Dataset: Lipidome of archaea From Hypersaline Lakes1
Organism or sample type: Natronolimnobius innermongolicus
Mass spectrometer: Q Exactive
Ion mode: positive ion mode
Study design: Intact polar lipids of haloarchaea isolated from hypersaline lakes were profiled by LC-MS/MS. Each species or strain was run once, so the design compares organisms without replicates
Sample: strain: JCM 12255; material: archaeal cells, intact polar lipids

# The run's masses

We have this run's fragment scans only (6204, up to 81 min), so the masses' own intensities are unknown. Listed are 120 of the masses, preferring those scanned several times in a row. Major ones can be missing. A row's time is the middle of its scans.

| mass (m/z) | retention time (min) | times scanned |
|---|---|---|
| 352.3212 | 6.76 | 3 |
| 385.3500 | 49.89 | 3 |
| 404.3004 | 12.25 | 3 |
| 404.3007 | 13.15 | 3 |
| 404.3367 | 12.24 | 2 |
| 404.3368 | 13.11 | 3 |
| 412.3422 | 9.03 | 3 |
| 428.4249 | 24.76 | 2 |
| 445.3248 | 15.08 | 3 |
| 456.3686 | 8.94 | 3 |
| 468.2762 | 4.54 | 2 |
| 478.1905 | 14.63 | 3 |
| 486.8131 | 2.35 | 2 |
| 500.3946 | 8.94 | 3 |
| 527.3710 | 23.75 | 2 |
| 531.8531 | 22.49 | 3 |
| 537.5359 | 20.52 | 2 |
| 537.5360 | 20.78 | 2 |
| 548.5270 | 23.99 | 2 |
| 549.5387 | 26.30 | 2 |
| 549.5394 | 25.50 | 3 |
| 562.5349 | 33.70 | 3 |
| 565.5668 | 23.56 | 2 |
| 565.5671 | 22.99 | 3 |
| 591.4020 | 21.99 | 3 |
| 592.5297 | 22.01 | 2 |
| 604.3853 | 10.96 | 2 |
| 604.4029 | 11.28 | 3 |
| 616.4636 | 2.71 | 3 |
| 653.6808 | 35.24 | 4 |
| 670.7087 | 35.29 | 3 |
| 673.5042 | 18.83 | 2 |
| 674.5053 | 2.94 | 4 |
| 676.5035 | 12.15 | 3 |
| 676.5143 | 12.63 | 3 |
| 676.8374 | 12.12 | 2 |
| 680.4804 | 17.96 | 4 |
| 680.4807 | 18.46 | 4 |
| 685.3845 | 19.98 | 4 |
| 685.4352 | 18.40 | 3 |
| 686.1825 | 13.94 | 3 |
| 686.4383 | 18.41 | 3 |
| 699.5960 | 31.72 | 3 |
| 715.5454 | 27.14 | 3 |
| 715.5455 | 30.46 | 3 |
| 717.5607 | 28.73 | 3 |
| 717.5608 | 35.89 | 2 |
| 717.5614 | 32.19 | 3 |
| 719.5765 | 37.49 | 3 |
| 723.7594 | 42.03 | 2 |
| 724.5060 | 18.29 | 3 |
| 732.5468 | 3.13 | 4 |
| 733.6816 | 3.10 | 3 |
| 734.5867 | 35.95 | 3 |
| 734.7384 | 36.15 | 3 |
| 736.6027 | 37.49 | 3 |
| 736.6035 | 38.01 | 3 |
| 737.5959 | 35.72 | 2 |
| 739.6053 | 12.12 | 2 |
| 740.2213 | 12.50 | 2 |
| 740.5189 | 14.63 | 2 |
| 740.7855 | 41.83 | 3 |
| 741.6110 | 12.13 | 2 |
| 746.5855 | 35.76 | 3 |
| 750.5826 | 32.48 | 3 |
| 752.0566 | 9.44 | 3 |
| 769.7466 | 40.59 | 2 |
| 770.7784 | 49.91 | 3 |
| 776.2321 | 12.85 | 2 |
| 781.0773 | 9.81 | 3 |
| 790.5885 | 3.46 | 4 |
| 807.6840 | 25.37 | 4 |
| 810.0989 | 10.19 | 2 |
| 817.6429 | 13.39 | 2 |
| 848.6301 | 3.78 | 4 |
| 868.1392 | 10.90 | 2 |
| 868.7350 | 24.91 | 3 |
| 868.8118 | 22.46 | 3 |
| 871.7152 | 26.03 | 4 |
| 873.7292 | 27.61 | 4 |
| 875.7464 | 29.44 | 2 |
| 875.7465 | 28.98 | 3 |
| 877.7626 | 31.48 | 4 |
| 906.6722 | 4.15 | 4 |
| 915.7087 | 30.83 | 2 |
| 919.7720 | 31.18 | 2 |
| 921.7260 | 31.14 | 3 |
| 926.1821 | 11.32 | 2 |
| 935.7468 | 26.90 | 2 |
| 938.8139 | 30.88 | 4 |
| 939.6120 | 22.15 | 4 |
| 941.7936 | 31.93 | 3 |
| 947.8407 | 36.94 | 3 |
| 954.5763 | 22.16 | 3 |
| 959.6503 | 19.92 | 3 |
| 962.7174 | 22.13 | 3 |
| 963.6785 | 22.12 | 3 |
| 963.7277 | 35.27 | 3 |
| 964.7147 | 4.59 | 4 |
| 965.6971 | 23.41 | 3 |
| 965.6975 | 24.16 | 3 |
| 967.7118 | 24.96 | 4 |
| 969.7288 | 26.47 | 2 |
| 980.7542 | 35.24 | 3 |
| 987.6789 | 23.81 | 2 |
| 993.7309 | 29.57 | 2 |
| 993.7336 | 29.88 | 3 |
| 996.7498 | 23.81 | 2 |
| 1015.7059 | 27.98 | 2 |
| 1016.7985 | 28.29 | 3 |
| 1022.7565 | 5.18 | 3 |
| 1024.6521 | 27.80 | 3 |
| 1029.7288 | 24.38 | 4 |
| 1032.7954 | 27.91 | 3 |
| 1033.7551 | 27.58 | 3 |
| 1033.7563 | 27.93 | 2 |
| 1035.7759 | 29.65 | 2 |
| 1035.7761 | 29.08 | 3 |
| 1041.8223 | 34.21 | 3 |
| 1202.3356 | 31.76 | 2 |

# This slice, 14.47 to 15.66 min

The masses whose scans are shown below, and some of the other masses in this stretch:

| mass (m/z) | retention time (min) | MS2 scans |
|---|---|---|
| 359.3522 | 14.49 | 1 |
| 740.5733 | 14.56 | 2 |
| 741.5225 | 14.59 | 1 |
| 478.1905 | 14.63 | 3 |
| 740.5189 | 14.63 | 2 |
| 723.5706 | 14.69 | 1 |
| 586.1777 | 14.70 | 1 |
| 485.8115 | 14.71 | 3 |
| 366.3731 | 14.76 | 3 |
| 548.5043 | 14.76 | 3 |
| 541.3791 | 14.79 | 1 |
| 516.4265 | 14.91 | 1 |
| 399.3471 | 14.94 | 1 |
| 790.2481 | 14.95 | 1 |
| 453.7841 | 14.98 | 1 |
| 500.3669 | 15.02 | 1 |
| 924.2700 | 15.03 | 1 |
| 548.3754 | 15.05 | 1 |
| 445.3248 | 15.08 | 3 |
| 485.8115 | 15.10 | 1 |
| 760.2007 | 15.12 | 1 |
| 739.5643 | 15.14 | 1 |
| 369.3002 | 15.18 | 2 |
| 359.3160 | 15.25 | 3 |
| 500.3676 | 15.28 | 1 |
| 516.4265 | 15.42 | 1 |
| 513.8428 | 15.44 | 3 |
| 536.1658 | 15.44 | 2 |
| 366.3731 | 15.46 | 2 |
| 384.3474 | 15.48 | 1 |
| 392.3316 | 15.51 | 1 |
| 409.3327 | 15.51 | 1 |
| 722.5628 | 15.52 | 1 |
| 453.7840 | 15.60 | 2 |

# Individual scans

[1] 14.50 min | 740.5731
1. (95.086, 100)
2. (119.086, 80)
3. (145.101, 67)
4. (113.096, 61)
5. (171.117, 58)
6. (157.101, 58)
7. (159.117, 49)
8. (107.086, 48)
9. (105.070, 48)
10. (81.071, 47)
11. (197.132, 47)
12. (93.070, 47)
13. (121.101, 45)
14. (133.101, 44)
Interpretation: Small ions: 159.117 C12H15+, 133.101 C10H13+, 119.086 C9H11+, 113.096 C7H13O+, 107.086 C8H11+, 105.070 C8H9+, 95.086 C7H11+, 93.070 C7H9+, 81.071 C6H9+.

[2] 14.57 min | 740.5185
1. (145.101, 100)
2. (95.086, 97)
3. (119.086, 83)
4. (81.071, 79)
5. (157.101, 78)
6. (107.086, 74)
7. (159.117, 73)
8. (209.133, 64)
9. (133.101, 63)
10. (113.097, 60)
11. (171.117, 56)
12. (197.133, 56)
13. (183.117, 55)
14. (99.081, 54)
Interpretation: Small ions: 119.086 C9H11+, 113.097 C7H13O+, 107.086 C8H11+, 99.081 C6H11O+, 95.086 C7H11+, 81.071 C6H9+.

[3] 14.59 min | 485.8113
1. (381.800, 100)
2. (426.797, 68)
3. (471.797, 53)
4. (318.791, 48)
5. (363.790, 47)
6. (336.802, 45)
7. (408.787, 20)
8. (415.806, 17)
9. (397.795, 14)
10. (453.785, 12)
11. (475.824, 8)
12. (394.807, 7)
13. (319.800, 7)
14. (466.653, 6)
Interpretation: Likely inorganic or metal-containing ion. (p = 0.80)

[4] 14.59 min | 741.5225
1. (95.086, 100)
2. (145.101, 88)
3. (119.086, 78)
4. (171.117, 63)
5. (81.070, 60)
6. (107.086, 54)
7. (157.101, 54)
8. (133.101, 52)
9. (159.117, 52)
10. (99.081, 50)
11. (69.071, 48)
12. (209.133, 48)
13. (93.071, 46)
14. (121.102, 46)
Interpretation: Small ions: 133.101 C10H13+, 121.102 C9H13+, 119.086 C9H11+, 107.086 C8H11+, 99.081 C6H11O+, 95.086 C7H11+, 93.071 C7H9+, 81.070 C6H9+, 69.071 C5H9+.

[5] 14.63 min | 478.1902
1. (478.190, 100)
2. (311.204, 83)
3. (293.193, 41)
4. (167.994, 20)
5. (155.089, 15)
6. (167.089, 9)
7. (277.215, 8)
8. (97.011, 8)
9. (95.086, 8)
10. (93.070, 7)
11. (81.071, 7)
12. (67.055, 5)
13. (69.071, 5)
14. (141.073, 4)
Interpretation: Small ions: 95.086 C7H11+, 93.070 C7H9+, 81.071 C6H9+, 69.071 C5H9+.

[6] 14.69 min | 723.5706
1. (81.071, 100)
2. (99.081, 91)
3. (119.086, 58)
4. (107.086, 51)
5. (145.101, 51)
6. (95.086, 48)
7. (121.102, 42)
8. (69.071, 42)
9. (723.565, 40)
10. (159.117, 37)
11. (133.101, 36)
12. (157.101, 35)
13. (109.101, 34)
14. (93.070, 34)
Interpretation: Small ions: 159.117 C12H15+, 121.102 C9H13+, 119.086 C9H11+, 109.101 C8H13+, 107.086 C8H11+, 99.081 C6H11O+, 95.086 C7H11+, 93.070 C7H9+, 81.071 C6H9+, 69.071 C5H9+.

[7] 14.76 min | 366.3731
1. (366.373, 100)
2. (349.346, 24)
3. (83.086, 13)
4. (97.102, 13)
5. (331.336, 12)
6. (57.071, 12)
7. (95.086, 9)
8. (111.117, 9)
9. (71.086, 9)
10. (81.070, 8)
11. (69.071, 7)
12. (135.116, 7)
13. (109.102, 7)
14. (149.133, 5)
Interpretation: The ion is C24H48NO+. (p = 1.00). Class: Fatty Acyls.
Peaks:
366.373 C24H48NO+ (precursor)
149.133 C11H17+
111.117 C8H15+
109.102 C8H13+
97.102 C7H13+
95.086 C7H11+
83.086 C6H11+
81.070 C6H9+
71.086 C5H11+
69.071 C5H9+
57.071 C4H9+

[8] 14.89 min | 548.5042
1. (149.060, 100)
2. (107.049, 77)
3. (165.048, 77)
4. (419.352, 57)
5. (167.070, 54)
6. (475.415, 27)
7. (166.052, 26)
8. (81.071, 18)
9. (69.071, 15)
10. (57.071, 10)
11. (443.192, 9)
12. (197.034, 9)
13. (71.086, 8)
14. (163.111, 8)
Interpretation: Tentatively Irganox 1076, CCCCCCCCCCCCCCCCCCOC(=O)CCc1cc(C(C)(C)C)c(O)c(C(C)(C)C)c1 or a related isomer (C35H62O3, [M+NH4]+). (p = 0.69). Class: Fatty Acyls.
Peaks:
167.070 C9H11O3+
149.060 C9H9O2+
107.049 C7H7O+
81.071 C6H9+
71.086 C5H11+
69.071 C5H9+
57.071 C4H9+

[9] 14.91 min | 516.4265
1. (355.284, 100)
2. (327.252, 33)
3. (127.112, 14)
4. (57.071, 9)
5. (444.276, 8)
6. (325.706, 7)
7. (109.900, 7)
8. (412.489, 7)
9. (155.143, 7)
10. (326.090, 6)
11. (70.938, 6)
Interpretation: Best ion formula, uncertain: C29H58NO6+. The call may need more than this one scan.

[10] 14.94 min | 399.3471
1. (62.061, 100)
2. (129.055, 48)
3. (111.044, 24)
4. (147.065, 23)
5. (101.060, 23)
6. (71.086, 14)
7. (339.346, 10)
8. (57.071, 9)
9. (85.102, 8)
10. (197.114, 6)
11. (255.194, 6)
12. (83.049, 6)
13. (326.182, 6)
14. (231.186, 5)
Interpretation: Best ion formula, uncertain: C24H47O4+. (p = 0.86). Class: Fatty Acyls.
Peaks:
147.065 C6H11O4+
129.055 C6H9O3+
111.044 C6H7O2+
101.060 C5H9O2+
85.102 C6H13+
83.049 C5H7O+
71.086 C5H11+
57.071 C4H9+
Possible structures for C24H46O4 [M+H]+ (probability):
bis(7-methyloctyl) hexanedioate, CC(C)CCCCCCOC(=O)CCCCC(=O)OCCCCCCC(C)C (0.05)
1-O-[(3R)-3-ethylheptyl] 6-O-(3-propylhexyl) hexanedioate, CCCCC(CC)CCOC(=O)CCCCC(=O)OCCC(CCC)CCC (0.05)
6-octadecoxy-6-oxohexanoic acid, CCCCCCCCCCCCCCCCCCOC(=O)CCCCC(=O)O (0.04)
bis(2-ethylheptyl) hexanedioate, CCCCCC(CC)COC(=O)CCCCC(=O)OCC(CC)CCCCC (in silico) (0.04)
Dilauroyl peroxide, CCCCCCCCCCCC(=O)OOC(=O)CCCCCCCCCCC (0.03)
something else (0.79)

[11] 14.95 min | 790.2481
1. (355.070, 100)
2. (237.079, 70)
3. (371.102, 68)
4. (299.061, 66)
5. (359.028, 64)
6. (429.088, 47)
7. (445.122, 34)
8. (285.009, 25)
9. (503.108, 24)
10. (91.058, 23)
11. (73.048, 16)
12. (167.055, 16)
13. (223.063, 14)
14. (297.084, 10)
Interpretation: Likely siloxane background ion. (p = 0.95)

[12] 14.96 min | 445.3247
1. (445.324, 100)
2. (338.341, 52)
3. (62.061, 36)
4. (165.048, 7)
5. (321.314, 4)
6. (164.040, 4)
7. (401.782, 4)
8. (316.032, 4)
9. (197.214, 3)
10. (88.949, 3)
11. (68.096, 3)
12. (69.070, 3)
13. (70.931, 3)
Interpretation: Small ions: 69.070 C5H9+, 62.061 C2H8NO+.

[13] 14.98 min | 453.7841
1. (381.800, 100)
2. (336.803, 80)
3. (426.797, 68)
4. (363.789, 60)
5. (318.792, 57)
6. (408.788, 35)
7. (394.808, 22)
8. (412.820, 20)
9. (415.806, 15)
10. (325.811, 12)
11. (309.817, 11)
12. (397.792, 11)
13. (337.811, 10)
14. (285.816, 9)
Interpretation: Likely inorganic or metal-containing ion. (p = 0.80)

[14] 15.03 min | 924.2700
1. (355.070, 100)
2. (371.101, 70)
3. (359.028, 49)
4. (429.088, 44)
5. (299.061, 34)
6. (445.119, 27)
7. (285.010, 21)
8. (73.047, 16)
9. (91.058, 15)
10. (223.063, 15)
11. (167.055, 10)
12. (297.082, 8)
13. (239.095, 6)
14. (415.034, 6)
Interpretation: Likely siloxane background ion. (p = 0.95)

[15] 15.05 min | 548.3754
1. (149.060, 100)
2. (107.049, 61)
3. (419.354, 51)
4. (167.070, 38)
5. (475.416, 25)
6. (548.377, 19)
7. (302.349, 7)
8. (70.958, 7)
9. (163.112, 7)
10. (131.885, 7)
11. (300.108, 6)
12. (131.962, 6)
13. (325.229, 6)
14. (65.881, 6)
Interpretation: Small ions: 163.112 C11H15O+, 107.049 C7H7O+.

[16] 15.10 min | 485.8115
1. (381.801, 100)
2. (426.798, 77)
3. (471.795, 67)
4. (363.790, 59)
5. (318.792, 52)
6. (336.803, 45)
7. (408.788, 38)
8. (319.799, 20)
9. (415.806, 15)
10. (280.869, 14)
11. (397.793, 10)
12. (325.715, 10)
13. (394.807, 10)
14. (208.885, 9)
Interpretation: Likely inorganic or metal-containing ion. (p = 0.80)

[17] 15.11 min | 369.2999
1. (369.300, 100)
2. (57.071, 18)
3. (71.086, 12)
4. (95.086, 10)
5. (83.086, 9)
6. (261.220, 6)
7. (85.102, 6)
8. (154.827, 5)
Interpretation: The ion is C22H41O4+. (p = 0.96).
Peaks:
369.300 C22H41O4+ (precursor)
95.086 C7H11+
85.102 C6H13+
83.086 C6H11+
71.086 C5H11+
57.071 C4H9+
Possible structures for C22H40O4 [M+H]+ (probability):
[(3S)-2-oxooxolan-3-yl] octadecanoate, CCCCCCCCCCCCCCCCCC(=O)OC1CCOC1=O (0.10)
something else (0.90)

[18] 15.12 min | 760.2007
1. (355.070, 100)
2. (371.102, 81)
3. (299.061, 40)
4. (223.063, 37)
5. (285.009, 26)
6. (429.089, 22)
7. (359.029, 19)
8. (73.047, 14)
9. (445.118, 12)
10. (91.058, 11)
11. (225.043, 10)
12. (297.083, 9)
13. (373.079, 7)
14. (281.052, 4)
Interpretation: Likely siloxane background ion. (p = 0.95)

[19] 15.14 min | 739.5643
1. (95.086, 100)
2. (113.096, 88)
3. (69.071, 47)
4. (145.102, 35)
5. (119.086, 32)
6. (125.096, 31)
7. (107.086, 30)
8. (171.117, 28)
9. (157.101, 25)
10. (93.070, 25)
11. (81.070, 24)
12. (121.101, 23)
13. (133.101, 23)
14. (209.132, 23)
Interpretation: Small ions: 171.117 C13H15+, 145.102 C11H13+, 125.096 C8H13O+, 121.101 C9H13+, 119.086 C9H11+, 113.096 C7H13O+, 107.086 C8H11+, 95.086 C7H11+, 93.070 C7H9+, 81.070 C6H9+, 69.071 C5H9+.

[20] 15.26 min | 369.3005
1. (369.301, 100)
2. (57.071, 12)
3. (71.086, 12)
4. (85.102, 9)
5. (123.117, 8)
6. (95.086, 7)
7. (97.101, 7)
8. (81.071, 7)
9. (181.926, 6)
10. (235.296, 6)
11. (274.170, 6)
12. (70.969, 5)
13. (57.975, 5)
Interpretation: The ion is C22H41O4+. (p = 0.96).
Peaks:
369.301 C22H41O4+ (precursor)
123.117 C9H15+
97.101 C7H13+
95.086 C7H11+
85.102 C6H13+
81.071 C6H9+
71.086 C5H11+
57.071 C4H9+
Possible structures for C22H40O4 [M+H]+ (probability):
[(3S)-2-oxooxolan-3-yl] octadecanoate, CCCCCCCCCCCCCCCCCC(=O)OC1CCOC1=O (0.10)
something else (0.90)

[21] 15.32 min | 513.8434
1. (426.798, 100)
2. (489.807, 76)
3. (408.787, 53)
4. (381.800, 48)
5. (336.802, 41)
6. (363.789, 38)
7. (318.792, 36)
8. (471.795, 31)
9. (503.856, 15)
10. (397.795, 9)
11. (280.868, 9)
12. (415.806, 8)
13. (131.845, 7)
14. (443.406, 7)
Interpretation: Likely inorganic or metal-containing ion. (p = 0.80)

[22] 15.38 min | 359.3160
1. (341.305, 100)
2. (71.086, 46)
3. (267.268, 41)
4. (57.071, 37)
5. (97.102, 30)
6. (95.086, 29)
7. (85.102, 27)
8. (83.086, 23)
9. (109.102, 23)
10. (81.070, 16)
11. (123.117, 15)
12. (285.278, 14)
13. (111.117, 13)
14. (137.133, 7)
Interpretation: Probably MG 18:0, C21H42O4, as [M+H]+. (p = 0.75).
Peaks:
137.133 C10H17+
123.117 C9H15+
111.117 C8H15+
109.102 C8H13+
97.102 C7H13+
95.086 C7H11+
85.102 C6H13+
83.086 C6H11+
81.070 C6H9+
71.086 C5H11+
57.071 C4H9+

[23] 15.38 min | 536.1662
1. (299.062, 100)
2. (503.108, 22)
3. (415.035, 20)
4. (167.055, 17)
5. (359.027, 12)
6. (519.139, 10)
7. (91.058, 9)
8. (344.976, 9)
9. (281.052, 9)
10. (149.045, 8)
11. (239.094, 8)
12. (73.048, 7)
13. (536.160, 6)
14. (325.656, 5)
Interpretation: Likely siloxane background ion. (p = 0.95)

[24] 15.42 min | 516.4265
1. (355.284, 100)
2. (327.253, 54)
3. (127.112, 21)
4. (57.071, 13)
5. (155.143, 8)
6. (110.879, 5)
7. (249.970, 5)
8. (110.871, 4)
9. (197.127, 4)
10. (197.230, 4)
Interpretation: The ion is C29H58NO6+. A better scan would help confirm this.

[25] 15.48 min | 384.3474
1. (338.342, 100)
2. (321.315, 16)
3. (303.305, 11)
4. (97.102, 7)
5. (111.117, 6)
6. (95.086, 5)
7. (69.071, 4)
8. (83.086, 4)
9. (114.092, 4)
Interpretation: The ion is C23H46NO3+.

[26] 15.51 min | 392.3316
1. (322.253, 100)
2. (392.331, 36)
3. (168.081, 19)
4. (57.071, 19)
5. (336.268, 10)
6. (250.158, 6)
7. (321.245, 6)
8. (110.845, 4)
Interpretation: Best ion formula, uncertain: C28H42N+.

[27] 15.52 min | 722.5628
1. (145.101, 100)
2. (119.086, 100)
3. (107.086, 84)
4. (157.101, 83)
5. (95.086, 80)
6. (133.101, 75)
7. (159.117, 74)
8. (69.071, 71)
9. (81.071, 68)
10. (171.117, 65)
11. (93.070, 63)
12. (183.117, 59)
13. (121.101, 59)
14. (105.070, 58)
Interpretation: Small ions: 133.101 C10H13+, 121.101 C9H13+, 119.086 C9H11+, 107.086 C8H11+, 105.070 C8H9+, 95.086 C7H11+, 93.070 C7H9+, 81.071 C6H9+, 69.071 C5H9+.

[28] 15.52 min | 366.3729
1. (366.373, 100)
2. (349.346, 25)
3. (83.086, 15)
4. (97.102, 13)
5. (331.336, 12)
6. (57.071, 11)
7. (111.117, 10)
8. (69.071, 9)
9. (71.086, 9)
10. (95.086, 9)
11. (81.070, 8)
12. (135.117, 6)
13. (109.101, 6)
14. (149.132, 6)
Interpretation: The ion is C24H48NO+. (p = 1.00). Class: Fatty Acyls.
Peaks:
366.373 C24H48NO+ (precursor)
149.132 C11H17+
135.117 C10H15+
111.117 C8H15+
109.101 C8H13+
97.102 C7H13+
95.086 C7H11+
83.086 C6H11+
81.070 C6H9+
71.086 C5H11+
69.071 C5H9+
57.071 C4H9+

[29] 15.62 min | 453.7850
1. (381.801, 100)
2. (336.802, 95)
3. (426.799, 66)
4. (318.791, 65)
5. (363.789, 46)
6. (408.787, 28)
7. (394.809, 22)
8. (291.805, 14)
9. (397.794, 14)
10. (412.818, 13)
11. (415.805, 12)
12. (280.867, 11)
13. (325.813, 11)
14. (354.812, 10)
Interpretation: Likely inorganic or metal-containing ion. (p = 0.80)

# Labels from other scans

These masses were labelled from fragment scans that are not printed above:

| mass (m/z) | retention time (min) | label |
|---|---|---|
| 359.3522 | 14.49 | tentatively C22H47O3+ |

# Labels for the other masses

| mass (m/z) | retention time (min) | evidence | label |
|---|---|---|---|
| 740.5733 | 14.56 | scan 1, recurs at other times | unassigned (perhaps background, or a peak's tail) |
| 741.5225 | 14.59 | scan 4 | unassigned |
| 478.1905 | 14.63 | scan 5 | unassigned |
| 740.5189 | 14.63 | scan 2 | unassigned |
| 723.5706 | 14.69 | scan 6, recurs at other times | unassigned (perhaps background, or a peak's tail) |
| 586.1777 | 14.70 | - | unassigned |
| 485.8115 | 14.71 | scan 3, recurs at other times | probably an inorganic or metal-containing ion (perhaps background, or a peak's tail) |
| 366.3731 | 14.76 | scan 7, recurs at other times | C24H48NO+ (perhaps background, or a peak's tail) |
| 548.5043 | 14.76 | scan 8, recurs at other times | tentatively Irganox 1076 or an isomer, C35H62O3 [M+NH4]+, usually a lab contaminant (perhaps background, or a peak's tail) |
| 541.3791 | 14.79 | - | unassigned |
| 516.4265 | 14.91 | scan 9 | tentatively C29H58NO6+ |
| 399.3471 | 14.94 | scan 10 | tentatively C24H47O4+ |
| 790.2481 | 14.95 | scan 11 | probably a siloxane background ion |
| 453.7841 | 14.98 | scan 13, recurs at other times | probably an inorganic or metal-containing ion (perhaps background, or a peak's tail) |
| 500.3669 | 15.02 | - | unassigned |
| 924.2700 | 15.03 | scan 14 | probably a siloxane background ion |
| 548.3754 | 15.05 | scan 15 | unassigned |
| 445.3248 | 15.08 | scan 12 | unassigned |
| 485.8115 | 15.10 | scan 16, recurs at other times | probably an inorganic or metal-containing ion (perhaps background, or a peak's tail) |
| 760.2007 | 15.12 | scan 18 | probably a siloxane background ion |
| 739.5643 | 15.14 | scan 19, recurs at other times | unassigned (perhaps background, or a peak's tail) |
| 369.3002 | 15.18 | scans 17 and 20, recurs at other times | C22H41O4+ (perhaps background, or a peak's tail) |
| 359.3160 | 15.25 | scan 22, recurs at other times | likely MG 18:0, C21H42O4 [M+H]+ (perhaps background, or a peak's tail) |
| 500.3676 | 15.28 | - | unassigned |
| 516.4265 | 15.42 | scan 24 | probably C29H58NO6+ |
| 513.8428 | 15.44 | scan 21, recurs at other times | probably an inorganic or metal-containing ion (perhaps background, or a peak's tail) |
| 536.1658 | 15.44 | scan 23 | probably a siloxane background ion |
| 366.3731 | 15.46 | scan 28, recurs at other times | C24H48NO+ (perhaps background, or a peak's tail) |
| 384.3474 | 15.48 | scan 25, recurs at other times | probably C23H46NO3+ (perhaps background, or a peak's tail) |
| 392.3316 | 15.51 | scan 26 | tentatively C28H42N+ |
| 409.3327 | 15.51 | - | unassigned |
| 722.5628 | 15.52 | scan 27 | unassigned |
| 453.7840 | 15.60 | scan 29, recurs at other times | probably an inorganic or metal-containing ion (perhaps background, or a peak's tail) |